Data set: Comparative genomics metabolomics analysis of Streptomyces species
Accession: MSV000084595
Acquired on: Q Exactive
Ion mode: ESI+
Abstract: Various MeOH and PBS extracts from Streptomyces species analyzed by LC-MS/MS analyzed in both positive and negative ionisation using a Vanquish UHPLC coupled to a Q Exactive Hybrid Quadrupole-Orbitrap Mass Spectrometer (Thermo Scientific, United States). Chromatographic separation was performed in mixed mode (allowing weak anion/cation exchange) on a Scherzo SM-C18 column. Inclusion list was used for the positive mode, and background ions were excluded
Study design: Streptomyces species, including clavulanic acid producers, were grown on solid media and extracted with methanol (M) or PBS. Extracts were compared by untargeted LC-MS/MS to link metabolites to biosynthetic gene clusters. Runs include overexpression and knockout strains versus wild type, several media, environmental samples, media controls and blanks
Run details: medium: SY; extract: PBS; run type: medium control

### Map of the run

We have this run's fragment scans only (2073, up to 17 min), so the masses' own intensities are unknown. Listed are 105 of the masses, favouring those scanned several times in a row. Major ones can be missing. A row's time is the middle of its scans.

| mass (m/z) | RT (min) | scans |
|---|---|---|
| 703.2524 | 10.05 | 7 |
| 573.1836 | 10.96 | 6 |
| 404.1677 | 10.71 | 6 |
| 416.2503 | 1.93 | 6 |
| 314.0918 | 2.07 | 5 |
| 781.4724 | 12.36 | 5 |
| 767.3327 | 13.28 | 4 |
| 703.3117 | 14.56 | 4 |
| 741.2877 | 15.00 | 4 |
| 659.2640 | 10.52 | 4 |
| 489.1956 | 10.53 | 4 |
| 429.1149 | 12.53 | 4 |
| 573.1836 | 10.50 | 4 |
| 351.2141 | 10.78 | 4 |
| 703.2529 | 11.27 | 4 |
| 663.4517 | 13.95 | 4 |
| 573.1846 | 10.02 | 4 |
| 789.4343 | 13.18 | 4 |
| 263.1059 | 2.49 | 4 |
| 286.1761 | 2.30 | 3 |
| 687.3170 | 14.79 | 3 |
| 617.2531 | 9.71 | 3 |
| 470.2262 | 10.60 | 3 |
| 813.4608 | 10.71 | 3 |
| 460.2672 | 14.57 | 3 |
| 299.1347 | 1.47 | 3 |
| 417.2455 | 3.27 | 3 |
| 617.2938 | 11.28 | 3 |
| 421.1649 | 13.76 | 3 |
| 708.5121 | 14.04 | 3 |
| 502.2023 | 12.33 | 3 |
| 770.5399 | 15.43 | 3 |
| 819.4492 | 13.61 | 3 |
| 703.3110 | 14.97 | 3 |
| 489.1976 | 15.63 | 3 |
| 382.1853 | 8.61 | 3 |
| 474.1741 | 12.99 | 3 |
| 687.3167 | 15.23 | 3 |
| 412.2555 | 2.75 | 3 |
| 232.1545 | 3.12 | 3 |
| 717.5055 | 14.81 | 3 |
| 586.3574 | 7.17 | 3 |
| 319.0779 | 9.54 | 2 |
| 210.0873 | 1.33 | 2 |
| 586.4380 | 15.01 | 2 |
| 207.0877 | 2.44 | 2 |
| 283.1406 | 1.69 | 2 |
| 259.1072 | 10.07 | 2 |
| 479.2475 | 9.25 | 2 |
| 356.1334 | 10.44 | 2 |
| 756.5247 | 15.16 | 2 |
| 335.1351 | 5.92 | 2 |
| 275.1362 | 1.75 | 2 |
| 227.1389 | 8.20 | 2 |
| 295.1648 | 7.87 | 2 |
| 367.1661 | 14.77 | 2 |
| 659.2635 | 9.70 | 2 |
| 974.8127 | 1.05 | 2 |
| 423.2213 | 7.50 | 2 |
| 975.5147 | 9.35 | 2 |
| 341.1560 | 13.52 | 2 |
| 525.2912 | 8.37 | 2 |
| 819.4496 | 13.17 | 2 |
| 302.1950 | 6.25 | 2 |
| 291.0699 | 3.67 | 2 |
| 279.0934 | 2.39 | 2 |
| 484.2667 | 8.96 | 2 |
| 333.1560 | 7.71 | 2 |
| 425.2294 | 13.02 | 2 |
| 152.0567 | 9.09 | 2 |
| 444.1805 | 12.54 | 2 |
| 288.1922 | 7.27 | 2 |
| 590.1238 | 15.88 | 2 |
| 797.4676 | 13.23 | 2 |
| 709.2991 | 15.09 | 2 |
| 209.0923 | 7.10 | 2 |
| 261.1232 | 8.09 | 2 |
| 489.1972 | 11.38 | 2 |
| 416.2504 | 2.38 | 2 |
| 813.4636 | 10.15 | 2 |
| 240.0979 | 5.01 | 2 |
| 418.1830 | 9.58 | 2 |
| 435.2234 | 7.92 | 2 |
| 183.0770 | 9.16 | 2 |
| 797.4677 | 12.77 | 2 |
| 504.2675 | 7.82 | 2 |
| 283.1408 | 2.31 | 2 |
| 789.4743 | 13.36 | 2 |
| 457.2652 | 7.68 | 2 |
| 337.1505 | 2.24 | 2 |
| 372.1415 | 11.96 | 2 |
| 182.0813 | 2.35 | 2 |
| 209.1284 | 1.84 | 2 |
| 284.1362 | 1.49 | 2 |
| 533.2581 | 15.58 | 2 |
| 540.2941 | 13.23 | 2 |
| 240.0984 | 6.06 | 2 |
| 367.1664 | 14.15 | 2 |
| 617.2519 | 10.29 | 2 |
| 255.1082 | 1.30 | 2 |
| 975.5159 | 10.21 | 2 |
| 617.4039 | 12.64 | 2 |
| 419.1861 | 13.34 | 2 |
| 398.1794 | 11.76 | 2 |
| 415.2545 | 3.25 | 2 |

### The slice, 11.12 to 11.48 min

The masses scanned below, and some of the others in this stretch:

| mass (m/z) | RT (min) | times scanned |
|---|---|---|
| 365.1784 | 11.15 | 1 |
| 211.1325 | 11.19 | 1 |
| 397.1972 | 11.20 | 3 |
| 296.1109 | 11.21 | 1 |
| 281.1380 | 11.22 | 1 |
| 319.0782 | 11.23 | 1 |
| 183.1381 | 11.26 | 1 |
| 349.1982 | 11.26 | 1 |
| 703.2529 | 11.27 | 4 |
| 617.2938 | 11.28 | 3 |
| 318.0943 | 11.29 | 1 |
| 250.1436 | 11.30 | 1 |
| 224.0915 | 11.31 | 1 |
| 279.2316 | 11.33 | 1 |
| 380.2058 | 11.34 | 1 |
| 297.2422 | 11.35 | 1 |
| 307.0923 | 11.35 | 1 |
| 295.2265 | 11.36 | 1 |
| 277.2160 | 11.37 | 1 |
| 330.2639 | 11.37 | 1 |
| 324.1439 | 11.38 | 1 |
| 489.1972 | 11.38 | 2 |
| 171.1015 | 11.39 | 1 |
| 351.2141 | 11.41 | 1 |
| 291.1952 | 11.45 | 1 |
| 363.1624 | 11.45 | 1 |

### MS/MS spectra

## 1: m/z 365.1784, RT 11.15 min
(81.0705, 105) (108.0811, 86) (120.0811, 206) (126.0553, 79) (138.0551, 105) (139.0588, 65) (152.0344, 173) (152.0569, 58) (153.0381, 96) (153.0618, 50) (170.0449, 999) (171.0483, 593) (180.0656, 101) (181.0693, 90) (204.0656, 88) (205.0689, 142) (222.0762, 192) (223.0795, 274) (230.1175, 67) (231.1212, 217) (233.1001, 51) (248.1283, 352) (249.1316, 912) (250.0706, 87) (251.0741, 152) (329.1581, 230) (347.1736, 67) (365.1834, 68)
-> Best ion formula, uncertain: C19H26NO6+. The selected precursor is its M+1 isotope peak.

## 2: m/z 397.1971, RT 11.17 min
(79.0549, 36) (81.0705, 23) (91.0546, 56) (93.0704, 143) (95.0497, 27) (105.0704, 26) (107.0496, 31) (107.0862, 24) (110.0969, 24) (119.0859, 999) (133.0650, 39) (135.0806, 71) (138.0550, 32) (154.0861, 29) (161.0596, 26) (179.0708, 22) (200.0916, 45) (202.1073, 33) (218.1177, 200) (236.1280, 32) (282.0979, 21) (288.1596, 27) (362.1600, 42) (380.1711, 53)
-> Candidate ion formulas, none certain: C19H29N2O7+ 0.89. Under C19H29N2O7+: assigned product ions: 380.1711 C19H26NO7+, 362.1600 C19H24NO6+, 218.1177 C13H16NO2+, 200.0916 C9H14NO4+, 135.0806 C9H11O+, 119.0859 C9H11+, 93.0704 C7H9+, 91.0546 C7H7+.

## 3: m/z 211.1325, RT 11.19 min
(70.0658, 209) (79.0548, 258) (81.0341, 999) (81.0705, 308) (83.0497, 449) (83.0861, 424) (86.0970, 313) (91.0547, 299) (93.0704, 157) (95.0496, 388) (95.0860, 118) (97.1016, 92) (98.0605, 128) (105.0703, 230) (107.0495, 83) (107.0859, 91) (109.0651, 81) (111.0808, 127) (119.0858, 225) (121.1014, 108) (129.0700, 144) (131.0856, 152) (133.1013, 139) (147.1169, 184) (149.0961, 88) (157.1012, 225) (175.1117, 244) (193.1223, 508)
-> Neutral losses: H2O to 193.1223, 2 H2O to 175.1117, 3 H2O to 157.1012, CH2O2 + H2O to 147.1169. Low-mass fragments fit 149.0961 C10H13O+, 147.1169 C11H15+, 133.1013 C10H13+, 121.1014 C9H13+, 119.0858 C9H11+, 111.0808 C7H11O+, 109.0651 C7H9O+, 107.0859 C8H11+, 107.0495 C7H7O+, 105.0703 C8H9+, 97.1016 C7H13+, 95.0860 C7H11+, 95.0496 C6H7O+, 93.0704 C7H9+, 91.0547 C7H7+, 86.0970 C5H12N+, 83.0861 C6H11+, 83.0497 C5H7O+, 81.0705 C6H9+, 81.0341 C5H5O+, 79.0548 C6H7+. Possible markers: 91.0547 (benzyl or tropylium), 86.0970 (leucine or isoleucine immonium).

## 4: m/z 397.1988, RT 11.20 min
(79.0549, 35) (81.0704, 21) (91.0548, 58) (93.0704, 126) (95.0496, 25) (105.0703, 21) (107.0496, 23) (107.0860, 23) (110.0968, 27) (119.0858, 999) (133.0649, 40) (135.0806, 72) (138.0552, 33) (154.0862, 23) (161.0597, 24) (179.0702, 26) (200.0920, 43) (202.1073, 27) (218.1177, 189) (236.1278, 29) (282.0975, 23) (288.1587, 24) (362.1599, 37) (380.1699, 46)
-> Best ion formula, uncertain: C22H30NaO5+. This ion alone may not settle the call. Estimated probability 0.63.
Annotated peaks:
  91.0548: C7H7+
  93.0704: C7H9+
  119.0858: C9H11+
  135.0806: C9H11O+

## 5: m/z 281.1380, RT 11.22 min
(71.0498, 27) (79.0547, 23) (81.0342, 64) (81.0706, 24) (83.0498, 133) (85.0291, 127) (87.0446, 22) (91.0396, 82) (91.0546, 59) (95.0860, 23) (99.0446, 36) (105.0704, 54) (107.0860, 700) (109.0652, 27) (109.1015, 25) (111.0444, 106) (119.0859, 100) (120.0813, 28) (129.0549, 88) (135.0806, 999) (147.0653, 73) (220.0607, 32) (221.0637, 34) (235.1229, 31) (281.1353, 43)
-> The ion is C15H21O5+. Estimated probability 0.99.
Chance of each structure for C15H22O6 [M+H-H2O]+:
  Cc1ccc(C2OC(CO)C(O)C(C(O)CO)O2)cc1C, p=0.09
  Cc1ccc(C2OCC(O)C(C(O)C(O)CO)O2)c(C)c1, p=0.05
  other, p=0.86
Annotated peaks:
  81.0342: C5H5O+
  83.0498: C5H7O+
  85.0291: C4H5O2+
  91.0396: C3H7O3+
  91.0546: C7H7+
  105.0704: C8H9+
  107.0860: C8H11+
  111.0444: C6H7O2+
  119.0859: C9H11+
  129.0549: C6H9O3+
  135.0806: C9H11O+
  147.0653: C6H11O4+

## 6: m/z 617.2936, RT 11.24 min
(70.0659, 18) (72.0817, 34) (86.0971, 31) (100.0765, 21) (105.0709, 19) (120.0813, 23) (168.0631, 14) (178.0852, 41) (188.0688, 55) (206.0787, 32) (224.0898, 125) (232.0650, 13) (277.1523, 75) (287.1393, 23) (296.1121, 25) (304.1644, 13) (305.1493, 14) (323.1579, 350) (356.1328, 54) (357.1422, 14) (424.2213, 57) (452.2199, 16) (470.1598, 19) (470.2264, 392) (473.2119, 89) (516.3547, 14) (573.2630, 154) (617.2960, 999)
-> Ion C32H42N4NaO7+, likely [M+Na]+ of C32H42N4O7; structure open. Estimated probability 0.94.
Annotated peaks:
  70.0659: C4H8N+
  72.0817: C4H10N+
  86.0971: C5H12N+
  100.0765: C5H10NO+
  105.0709: C8H9+
  120.0813: C8H10N+
  188.0688: C9H11NNaO2+
  206.0787: C9H13NNaO3+
  224.0898: C9H15NNaO4+
  277.1523: C13H22N2NaO3+
  287.1393: C16H19N2O3+
  356.1328: C14H20N4O7+•
  424.2213: C22H31N3NaO4+
  470.1598: C26H25NNaO6+
  470.2264: C23H33N3NaO6+
  617.2960: precursor

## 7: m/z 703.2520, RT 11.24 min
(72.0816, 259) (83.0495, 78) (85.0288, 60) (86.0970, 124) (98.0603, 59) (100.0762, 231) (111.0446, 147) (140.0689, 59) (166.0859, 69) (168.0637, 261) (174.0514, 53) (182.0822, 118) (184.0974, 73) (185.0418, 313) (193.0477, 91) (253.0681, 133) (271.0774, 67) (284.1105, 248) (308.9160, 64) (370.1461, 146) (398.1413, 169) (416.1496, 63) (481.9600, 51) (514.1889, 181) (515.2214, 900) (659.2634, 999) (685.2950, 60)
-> Neutral losses: CO2 to 659.2634. Low-mass fragments fit 111.0446 C6H7O2+, 100.0762 C5H10NO+, 98.0603 C5H8NO+, 86.0970 C5H12N+, 85.0288 C4H5O2+, 83.0495 C5H7O+.

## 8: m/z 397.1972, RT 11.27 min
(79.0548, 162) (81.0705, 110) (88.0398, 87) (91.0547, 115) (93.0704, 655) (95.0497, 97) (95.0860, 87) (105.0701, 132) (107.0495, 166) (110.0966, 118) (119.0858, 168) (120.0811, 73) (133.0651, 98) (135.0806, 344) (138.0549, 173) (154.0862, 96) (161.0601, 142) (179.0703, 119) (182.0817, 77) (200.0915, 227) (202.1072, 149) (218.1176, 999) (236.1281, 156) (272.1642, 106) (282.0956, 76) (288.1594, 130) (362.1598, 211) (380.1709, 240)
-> Ion C19H29N2O7+, likely [M+NH4]+ of C19H25NO7; structure open. Estimated probability 0.86.
Annotated peaks:
  79.0548: C6H7+
  81.0705: C6H9+
  88.0398: C3H6NO2+
  91.0547: C7H7+
  93.0704: C7H9+
  95.0497: C6H7O+
  95.0860: C7H11+
  105.0701: C8H9+
  107.0495: C7H7O+
  110.0966: C7H12N+
  119.0858: C9H11+
  120.0811: C8H10N+
  133.0651: C9H9O+
  135.0806: C9H11O+
  138.0549: C7H8NO2+
  154.0862: C8H12NO2+
  161.0601: C10H9O2+
  179.0703: C10H11O3+
  182.0817: C9H12NO3+
  200.0915: C9H14NO4+
  202.1072: C9H16NO4+
  218.1176: C13H16NO2+
  236.1281: C13H18NO3+
  272.1642: C17H22NO2+
  288.1594: C17H22NO3+
  362.1598: C19H24NO6+ (H2O + NH3 lost)
  380.1709: C19H26NO7+ (NH3 lost)

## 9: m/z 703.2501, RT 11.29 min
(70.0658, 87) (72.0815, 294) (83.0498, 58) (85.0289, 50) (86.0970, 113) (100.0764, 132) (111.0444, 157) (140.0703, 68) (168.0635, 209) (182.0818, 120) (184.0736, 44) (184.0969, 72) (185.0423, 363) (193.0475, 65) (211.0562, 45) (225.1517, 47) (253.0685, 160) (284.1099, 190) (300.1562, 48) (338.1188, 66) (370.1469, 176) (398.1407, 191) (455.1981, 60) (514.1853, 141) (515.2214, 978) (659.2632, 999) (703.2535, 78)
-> Neutral losses: CO2 to 659.2632. Low-mass fragments fit 111.0444 C6H7O2+, 100.0764 C5H10NO+, 86.0970 C5H12N+, 85.0289 C4H5O2+, 83.0498 C5H7O+, 72.0815 C4H10N+, 70.0658 C4H8N+.

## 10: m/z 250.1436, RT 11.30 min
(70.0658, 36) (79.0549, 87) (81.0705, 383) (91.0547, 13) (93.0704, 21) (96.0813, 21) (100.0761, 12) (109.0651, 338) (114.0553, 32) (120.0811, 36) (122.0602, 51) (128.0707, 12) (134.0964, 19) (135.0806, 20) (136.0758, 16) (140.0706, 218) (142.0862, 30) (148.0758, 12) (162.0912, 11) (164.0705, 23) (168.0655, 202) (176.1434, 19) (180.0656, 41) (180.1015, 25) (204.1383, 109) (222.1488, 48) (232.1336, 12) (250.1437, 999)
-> The ion is C14H20NO3+. Estimated probability 1.00. Class: Carboxylic acids and derivatives.
Annotated peaks:
  70.0658: C4H8N+
  79.0549: C6H7+
  81.0705: C6H9+
  93.0704: C7H9+
  96.0813: C6H10N+
  109.0651: C7H9O+
  114.0553: C5H8NO2+
  120.0811: C8H10N+
  122.0602: C7H8NO+
  134.0964: C9H12N+
  135.0806: C9H11O+
  136.0758: C8H10NO+
  140.0706: C7H10NO2+
  142.0862: C7H12NO2+
  164.0705: C9H10NO2+ (C5H10O lost)
  168.0655: C8H10NO3+ (C6H10 lost)
  176.1434: C12H18N+ (C2H2O3 lost)
  180.0656: C9H10NO3+ (C5H10 lost)
  180.1015: C10H14NO2+ (C4H6O lost)
  204.1383: C13H18NO+ (CH2O2 lost)
  222.1488: C13H20NO2+ (CO lost)
  250.1437: precursor

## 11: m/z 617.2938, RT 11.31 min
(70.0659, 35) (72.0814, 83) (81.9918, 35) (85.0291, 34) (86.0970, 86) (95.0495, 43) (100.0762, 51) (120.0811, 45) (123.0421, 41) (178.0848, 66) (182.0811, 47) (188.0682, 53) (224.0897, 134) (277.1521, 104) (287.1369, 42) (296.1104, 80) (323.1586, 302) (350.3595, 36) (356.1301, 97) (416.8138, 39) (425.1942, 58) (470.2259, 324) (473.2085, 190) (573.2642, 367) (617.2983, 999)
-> Ion C32H42N4NaO7+, likely [M+Na]+ of C32H42N4O7; structure open. This scan alone may not settle the call. Estimated probability 0.90.
Annotated peaks:
  70.0659: C4H8N+
  72.0814: C4H10N+
  81.9918: C3NO2+
  85.0291: C4H5O2+
  86.0970: C5H12N+
  95.0495: C6H7O+
  100.0762: C5H10NO+
  120.0811: C8H10N+
  123.0421: C5H8NaO2+
  178.0848: C8H13NNaO2+
  182.0811: C9H12NO3+
  188.0682: C9H11NNaO2+
  224.0897: C9H15NNaO4+
  287.1369: C14H20N2NaO3+
  296.1104: C12H19NNaO6+
  323.1586: C14H24N2NaO5+
  356.1301: C23H18NO3+
  470.2259: C23H33N3NaO6+
  617.2983: precursor

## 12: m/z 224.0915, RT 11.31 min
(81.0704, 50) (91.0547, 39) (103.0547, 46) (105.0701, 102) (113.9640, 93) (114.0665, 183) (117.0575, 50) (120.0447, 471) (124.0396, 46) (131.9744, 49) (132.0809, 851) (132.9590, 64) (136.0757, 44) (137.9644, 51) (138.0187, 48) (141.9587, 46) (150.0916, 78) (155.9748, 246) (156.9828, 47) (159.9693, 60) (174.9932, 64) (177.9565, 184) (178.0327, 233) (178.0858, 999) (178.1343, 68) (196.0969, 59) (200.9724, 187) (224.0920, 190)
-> Best ion formula, uncertain: C11H14NO4+. This ion alone may not settle the call. Estimated probability 0.54.
Annotated peaks:
  81.0704: C6H9+
  103.0547: C8H7+
  105.0701: C8H9+
  120.0447: C7H6NO+
  124.0396: C6H6NO2+
  132.0809: C9H10N+ (C2H4O4 lost)
  136.0757: C8H10NO+ (C3H4O3 lost)
  138.0187: C6H4NO3+ (C5H10O lost)
  150.0916: C9H12NO+ (C2H2O3 lost)
  178.0858: C10H12NO2+ (CH2O2 lost)
  196.0969: C10H14NO3+ (CO lost)
  224.0920: precursor

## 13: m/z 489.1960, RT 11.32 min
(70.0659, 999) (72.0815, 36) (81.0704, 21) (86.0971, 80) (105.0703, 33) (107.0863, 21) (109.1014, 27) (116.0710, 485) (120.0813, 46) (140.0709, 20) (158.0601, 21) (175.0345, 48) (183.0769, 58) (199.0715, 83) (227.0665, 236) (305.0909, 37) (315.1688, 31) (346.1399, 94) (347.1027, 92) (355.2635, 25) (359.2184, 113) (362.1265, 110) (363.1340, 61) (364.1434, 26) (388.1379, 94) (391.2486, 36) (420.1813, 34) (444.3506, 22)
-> Ion C23H29N4O8+, likely [M+H]+ of C23H28N4O8; structure open. Estimated probability 0.82.
Chance of each structure for C23H28N4O8 [M+H]+:
  O=C(O)CC(NC(=O)C1CCC(=O)N1)C(=O)NC(Cc1ccccc1)C(=O)N1CCCC1C(=O)O (in silico), p=0.13
  other, p=0.87
Annotated peaks:
  70.0659: C4H8N+
  86.0971: C5H12N+
  116.0710: C5H10NO2+
  120.0813: C8H10N+
  175.0345: C5H7N2O5+
  183.0769: C8H11N2O3+
  199.0715: C8H11N2O4+
  227.0665: C9H11N2O5+
  346.1399: C17H20N3O5+
  347.1027: C20H15N2O4+
  362.1265: C21H18N2O4+•
  363.1340: C21H19N2O4+

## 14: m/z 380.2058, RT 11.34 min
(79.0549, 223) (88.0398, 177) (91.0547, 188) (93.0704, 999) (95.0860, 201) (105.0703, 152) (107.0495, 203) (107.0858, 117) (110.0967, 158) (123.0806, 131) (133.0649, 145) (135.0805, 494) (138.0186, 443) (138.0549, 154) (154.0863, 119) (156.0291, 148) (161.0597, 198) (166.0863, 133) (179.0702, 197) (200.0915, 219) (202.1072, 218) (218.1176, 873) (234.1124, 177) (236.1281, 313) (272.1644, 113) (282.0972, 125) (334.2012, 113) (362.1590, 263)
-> Neutral losses: CH2O2 to 334.2012. Candidate ion formulas, none certain: C20H30NO6+ 0.77. Under C20H30NO6+: assigned ions: 334.2012 C19H28NO4+, 282.0972 C13H16NO6+, 272.1644 C17H22NO2+, 236.1281 C13H18NO3+, 234.1124 C13H16NO3+, 218.1176 C13H16NO2+, 202.1072 C9H16NO4+, 200.0915 C9H14NO4+, 179.0702 C10H11O3+, 166.0863 C9H12NO2+, 161.0597 C10H9O2+, 156.0291 C6H6NO4+, 154.0863 C8H12NO2+, 138.0549 C7H8NO2+, 138.0186 C6H4NO3+, 135.0805 C9H11O+, 133.0649 C9H9O+, 123.0806 C8H11O+, 110.0967 C7H12N+, 107.0858 C8H11+, 107.0495 C7H7O+, 105.0703 C8H9+, 95.0860 C7H11+, 93.0704 C7H9+, 91.0547 C7H7+, 88.0398 C3H6NO2+, 79.0549 C6H7+.

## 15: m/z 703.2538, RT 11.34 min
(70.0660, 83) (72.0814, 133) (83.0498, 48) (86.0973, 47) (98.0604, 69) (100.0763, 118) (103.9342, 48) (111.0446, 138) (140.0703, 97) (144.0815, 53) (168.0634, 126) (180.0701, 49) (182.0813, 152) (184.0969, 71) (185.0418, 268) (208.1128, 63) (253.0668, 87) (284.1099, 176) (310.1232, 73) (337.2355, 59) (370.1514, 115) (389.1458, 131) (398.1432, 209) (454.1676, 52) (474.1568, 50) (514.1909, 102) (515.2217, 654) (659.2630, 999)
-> C32H37F2N6O10+ fits the precursor's mass; [M+H]+ of C32H36F2N6O10. Structure not assigned.
Annotated peaks:
  70.0660: C4H8N+
  72.0814: C4H10N+
  83.0498: C5H7O+
  86.0973: C5H12N+
  98.0604: C5H8NO+
  100.0763: C5H10NO+
  140.0703: C7H10NO2+
  182.0813: C9H12NO3+
  184.0969: C9H14NO3+
  659.2630: C31H37F2N6O8+ (CO2 lost)

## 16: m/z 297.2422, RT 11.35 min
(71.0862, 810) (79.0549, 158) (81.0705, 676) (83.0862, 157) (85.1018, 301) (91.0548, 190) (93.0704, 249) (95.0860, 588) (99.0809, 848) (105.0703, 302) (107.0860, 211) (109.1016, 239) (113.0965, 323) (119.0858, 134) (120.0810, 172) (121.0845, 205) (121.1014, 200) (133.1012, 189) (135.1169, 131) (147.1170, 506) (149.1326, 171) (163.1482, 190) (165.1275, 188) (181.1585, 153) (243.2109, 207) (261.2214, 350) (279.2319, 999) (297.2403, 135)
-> C18H34O4, seen as [M+H-H2O]+: FA 18:1;O2.
Annotated peaks:
  71.0862: C5H11+
  79.0549: C6H7+
  81.0705: C6H9+
  83.0862: C6H11+
  85.1018: C6H13+
  91.0548: C7H7+
  93.0704: C7H9+
  95.0860: C7H11+
  99.0809: C6H11O+
  105.0703: C8H9+
  107.0860: C8H11+
  109.1016: C8H13+
  113.0965: C7H13O+
  119.0858: C9H11+
  121.1014: C9H13+
  133.1012: C10H13+
  135.1169: C10H15+
  147.1170: C11H15+
  149.1326: C11H17+
  163.1482: C12H19+
  165.1275: C11H17O+
  181.1585: C12H21O+
  243.2109: C18H27+ (3 H2O lost)
  261.2214: C18H29O+ (2 H2O lost)
  279.2319: C18H31O2+ (H2O lost)
  297.2403: precursor

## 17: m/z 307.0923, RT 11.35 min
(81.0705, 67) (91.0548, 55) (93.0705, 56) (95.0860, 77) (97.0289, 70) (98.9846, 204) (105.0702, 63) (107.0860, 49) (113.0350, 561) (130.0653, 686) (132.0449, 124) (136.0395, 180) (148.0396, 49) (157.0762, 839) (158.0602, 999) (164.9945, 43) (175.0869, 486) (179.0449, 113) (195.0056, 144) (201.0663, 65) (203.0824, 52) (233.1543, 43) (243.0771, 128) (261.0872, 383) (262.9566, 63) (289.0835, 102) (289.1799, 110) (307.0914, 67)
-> Formula C14H14N2O6 ([M+H]+), rings plus double bonds: 9. No structure assigned.
Annotated peaks:
  81.0705: C6H9+
  91.0548: C7H7+
  93.0705: C7H9+
  95.0860: C7H11+
  97.0289: C5H5O2+
  105.0702: C8H9+
  107.0860: C8H11+
  113.0350: C4H5N2O2+
  130.0653: C9H8N+
  132.0449: C8H6NO+
  136.0395: C7H6NO2+
  148.0396: C8H6NO2+
  157.0762: C10H9N2+
  158.0602: C10H8NO+
  175.0869: C10H11N2O+
  179.0449: C8H7N2O3+
  201.0663: C11H9N2O2+
  203.0824: C11H11N2O2+
  243.0771: C13H11N2O3+ (CH2O2 + H2O lost)
  261.0872: C13H13N2O4+ (CH2O2 lost)
  289.0835: C14H13N2O5+ (H2O lost)
  307.0914: precursor

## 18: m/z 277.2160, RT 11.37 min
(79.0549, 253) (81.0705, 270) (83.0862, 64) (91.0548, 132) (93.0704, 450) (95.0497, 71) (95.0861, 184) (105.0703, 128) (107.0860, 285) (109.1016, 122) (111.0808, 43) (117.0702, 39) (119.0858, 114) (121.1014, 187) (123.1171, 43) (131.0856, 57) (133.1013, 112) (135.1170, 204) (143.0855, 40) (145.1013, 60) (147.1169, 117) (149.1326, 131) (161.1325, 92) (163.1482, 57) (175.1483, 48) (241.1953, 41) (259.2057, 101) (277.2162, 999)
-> The ion is C18H29O2+. Estimated probability 1.00.
Annotated peaks:
  79.0549: C6H7+
  81.0705: C6H9+
  83.0862: C6H11+
  91.0548: C7H7+
  93.0704: C7H9+
  95.0497: C6H7O+
  95.0861: C7H11+
  105.0703: C8H9+
  107.0860: C8H11+
  109.1016: C8H13+
  111.0808: C7H11O+
  117.0702: C9H9+
  119.0858: C9H11+
  121.1014: C9H13+
  123.1171: C9H15+
  131.0856: C10H11+
  133.1013: C10H13+
  135.1170: C10H15+
  143.0855: C11H11+
  145.1013: C11H13+
  147.1169: C11H15+
  149.1326: C11H17+
  161.1325: C12H17+
  163.1482: C12H19+
  175.1483: C13H19+
  241.1953: C18H25+ (2 H2O lost)
  259.2057: C18H27O+ (H2O lost)
  277.2162: precursor

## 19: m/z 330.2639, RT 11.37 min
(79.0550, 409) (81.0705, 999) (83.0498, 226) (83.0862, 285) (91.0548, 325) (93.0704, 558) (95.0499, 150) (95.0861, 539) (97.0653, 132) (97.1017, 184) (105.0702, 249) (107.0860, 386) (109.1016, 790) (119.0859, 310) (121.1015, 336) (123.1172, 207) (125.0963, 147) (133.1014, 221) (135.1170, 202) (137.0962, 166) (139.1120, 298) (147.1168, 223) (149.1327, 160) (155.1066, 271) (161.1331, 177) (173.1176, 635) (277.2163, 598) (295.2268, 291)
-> The ion is C18H36NO4+. Estimated probability 1.00.
Annotated peaks:
  79.0550: C6H7+
  81.0705: C6H9+
  83.0498: C5H7O+
  83.0862: C6H11+
  91.0548: C7H7+
  93.0704: C7H9+
  95.0499: C6H7O+
  95.0861: C7H11+
  97.0653: C6H9O+
  97.1017: C7H13+
  105.0702: C8H9+
  107.0860: C8H11+
  109.1016: C8H13+
  119.0859: C9H11+
  121.1015: C9H13+
  123.1172: C9H15+
  125.0963: C8H13O+
  133.1014: C10H13+
  135.1170: C10H15+
  137.0962: C9H13O+
  139.1120: C9H15O+
  147.1168: C11H15+
  149.1327: C11H17+
  155.1066: C9H15O2+
  161.1331: C12H17+
  173.1176: C9H17O3+
  277.2163: C18H29O2+ (2 H2O + NH3 lost)
  295.2268: C18H31O3+ (H2O + NH3 lost)

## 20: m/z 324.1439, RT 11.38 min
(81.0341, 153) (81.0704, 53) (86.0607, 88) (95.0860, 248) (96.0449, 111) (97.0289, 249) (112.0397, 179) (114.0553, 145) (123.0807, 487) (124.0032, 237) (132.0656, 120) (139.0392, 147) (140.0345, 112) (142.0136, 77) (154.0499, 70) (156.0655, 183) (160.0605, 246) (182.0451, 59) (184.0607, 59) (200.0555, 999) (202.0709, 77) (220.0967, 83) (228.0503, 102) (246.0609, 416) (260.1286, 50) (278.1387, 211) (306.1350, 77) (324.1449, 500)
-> Ion C16H22NO6+, likely [M+H]+ of C16H21NO6; structure open. Estimated probability 0.96.
Chance of each structure for C16H21NO6 [M+H]+:
  CCCC=CC=CC(O)=C1C(=O)NC(CC(C)(O)C(=O)O)C1=O (in silico), p=0.23
  other, p=0.77
Annotated peaks:
  81.0341: C5H5O+
  81.0704: C6H9+
  86.0607: C4H8NO+
  95.0860: C7H11+
  96.0449: C5H6NO+
  97.0289: C5H5O2+
  112.0397: C5H6NO2+
  114.0553: C5H8NO2+
  123.0807: C8H11O+
  132.0656: C5H10NO3+
  139.0392: C7H7O3+
  140.0345: C6H6NO3+
  142.0136: C5H4NO4+
  154.0499: C7H8NO3+
  156.0655: C7H10NO3+
  160.0605: C6H10NO4+
  182.0451: C8H8NO4+
  184.0607: C8H10NO4+
  200.0555: C8H10NO5+
  202.0709: C8H12NO5+
  220.0967: C12H14NO3+
  228.0503: C9H10NO6+ (C7H12 lost)
  260.1286: C15H18NO3+ (CH2O2 + H2O lost)
  278.1387: C15H20NO4+ (CH2O2 lost)
  306.1350: C16H20NO5+ (H2O lost)
  324.1449: precursor

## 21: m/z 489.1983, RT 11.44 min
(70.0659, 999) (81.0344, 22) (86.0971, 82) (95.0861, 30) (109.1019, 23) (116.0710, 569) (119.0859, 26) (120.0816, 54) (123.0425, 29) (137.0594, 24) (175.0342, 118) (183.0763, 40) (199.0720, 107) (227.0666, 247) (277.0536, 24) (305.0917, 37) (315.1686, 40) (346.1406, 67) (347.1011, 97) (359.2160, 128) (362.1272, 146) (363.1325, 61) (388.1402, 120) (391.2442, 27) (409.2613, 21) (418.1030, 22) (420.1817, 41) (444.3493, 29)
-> Ion C23H29N4O8+, likely [M+H]+ of C23H28N4O8; structure open. Estimated probability 0.81.
Chance of each structure for C23H28N4O8 [M+H]+:
  O=C(O)CC(NC(=O)C1CCC(=O)N1)C(=O)NC(Cc1ccccc1)C(=O)N1CCCC1C(=O)O (in silico), p=0.13
  other, p=0.87
Annotated peaks:
  70.0659: C4H8N+
  86.0971: C5H12N+
  116.0710: C5H10NO2+
  120.0816: C8H10N+
  183.0763: C8H11N2O3+
  199.0720: C8H11N2O4+
  227.0666: C9H11N2O5+
  346.1406: C17H20N3O5+
  362.1272: C21H18N2O4+•
  388.1402: C20H22NO7+

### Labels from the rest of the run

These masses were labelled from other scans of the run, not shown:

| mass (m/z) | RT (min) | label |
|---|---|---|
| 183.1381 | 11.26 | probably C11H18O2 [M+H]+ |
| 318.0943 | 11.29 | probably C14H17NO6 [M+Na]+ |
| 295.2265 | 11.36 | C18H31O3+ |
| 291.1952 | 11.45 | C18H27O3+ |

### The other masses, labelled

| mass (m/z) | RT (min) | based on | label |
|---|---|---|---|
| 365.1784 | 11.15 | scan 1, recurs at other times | perhaps an isotope peak of C19H26NO6+ (perhaps background, or a peak's tail) |
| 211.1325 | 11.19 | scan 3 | no label |
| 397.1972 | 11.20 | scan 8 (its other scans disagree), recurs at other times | probably C19H25NO7 [M+NH4]+ (perhaps background, or a peak's tail) |
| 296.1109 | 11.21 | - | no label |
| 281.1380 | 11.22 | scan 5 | C15H21O5+ |
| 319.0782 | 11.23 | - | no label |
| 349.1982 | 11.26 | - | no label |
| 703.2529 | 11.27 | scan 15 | probably C32H36F2N6O10 [M+H]+ |
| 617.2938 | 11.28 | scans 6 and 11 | probably C32H42N4O7 [M+Na]+ |
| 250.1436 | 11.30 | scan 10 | C14H20NO3+ |
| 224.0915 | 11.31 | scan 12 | tentatively C11H14NO4+ |
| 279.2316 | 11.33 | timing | probably [M+H-2H2O]+ of the molecule that gives 297.2422 (putatively FA 18:1;O2) |
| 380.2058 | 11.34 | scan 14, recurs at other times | no label (perhaps background, or a peak's tail) |
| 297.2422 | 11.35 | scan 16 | putatively FA 18:1;O2, C18H34O4 [M+H-H2O]+ |
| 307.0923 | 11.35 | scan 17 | probably C14H14N2O6 [M+H]+ |
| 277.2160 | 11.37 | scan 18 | C18H29O2+ |
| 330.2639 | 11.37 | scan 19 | C18H36NO4+ |
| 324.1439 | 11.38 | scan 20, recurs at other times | probably C16H21NO6 [M+H]+ (perhaps background, or a peak's tail) |
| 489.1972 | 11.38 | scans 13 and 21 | probably C23H28N4O8 [M+H]+ |
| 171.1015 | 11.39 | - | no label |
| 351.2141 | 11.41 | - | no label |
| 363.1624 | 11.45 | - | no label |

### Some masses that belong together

- At 11.35 min, 2 masses probably come from one molecule, putatively FA 18:1;O2 (C18H34O4): 297.2422 [M+H-H2O]+ and 279.2316 [M+H-2H2O]+.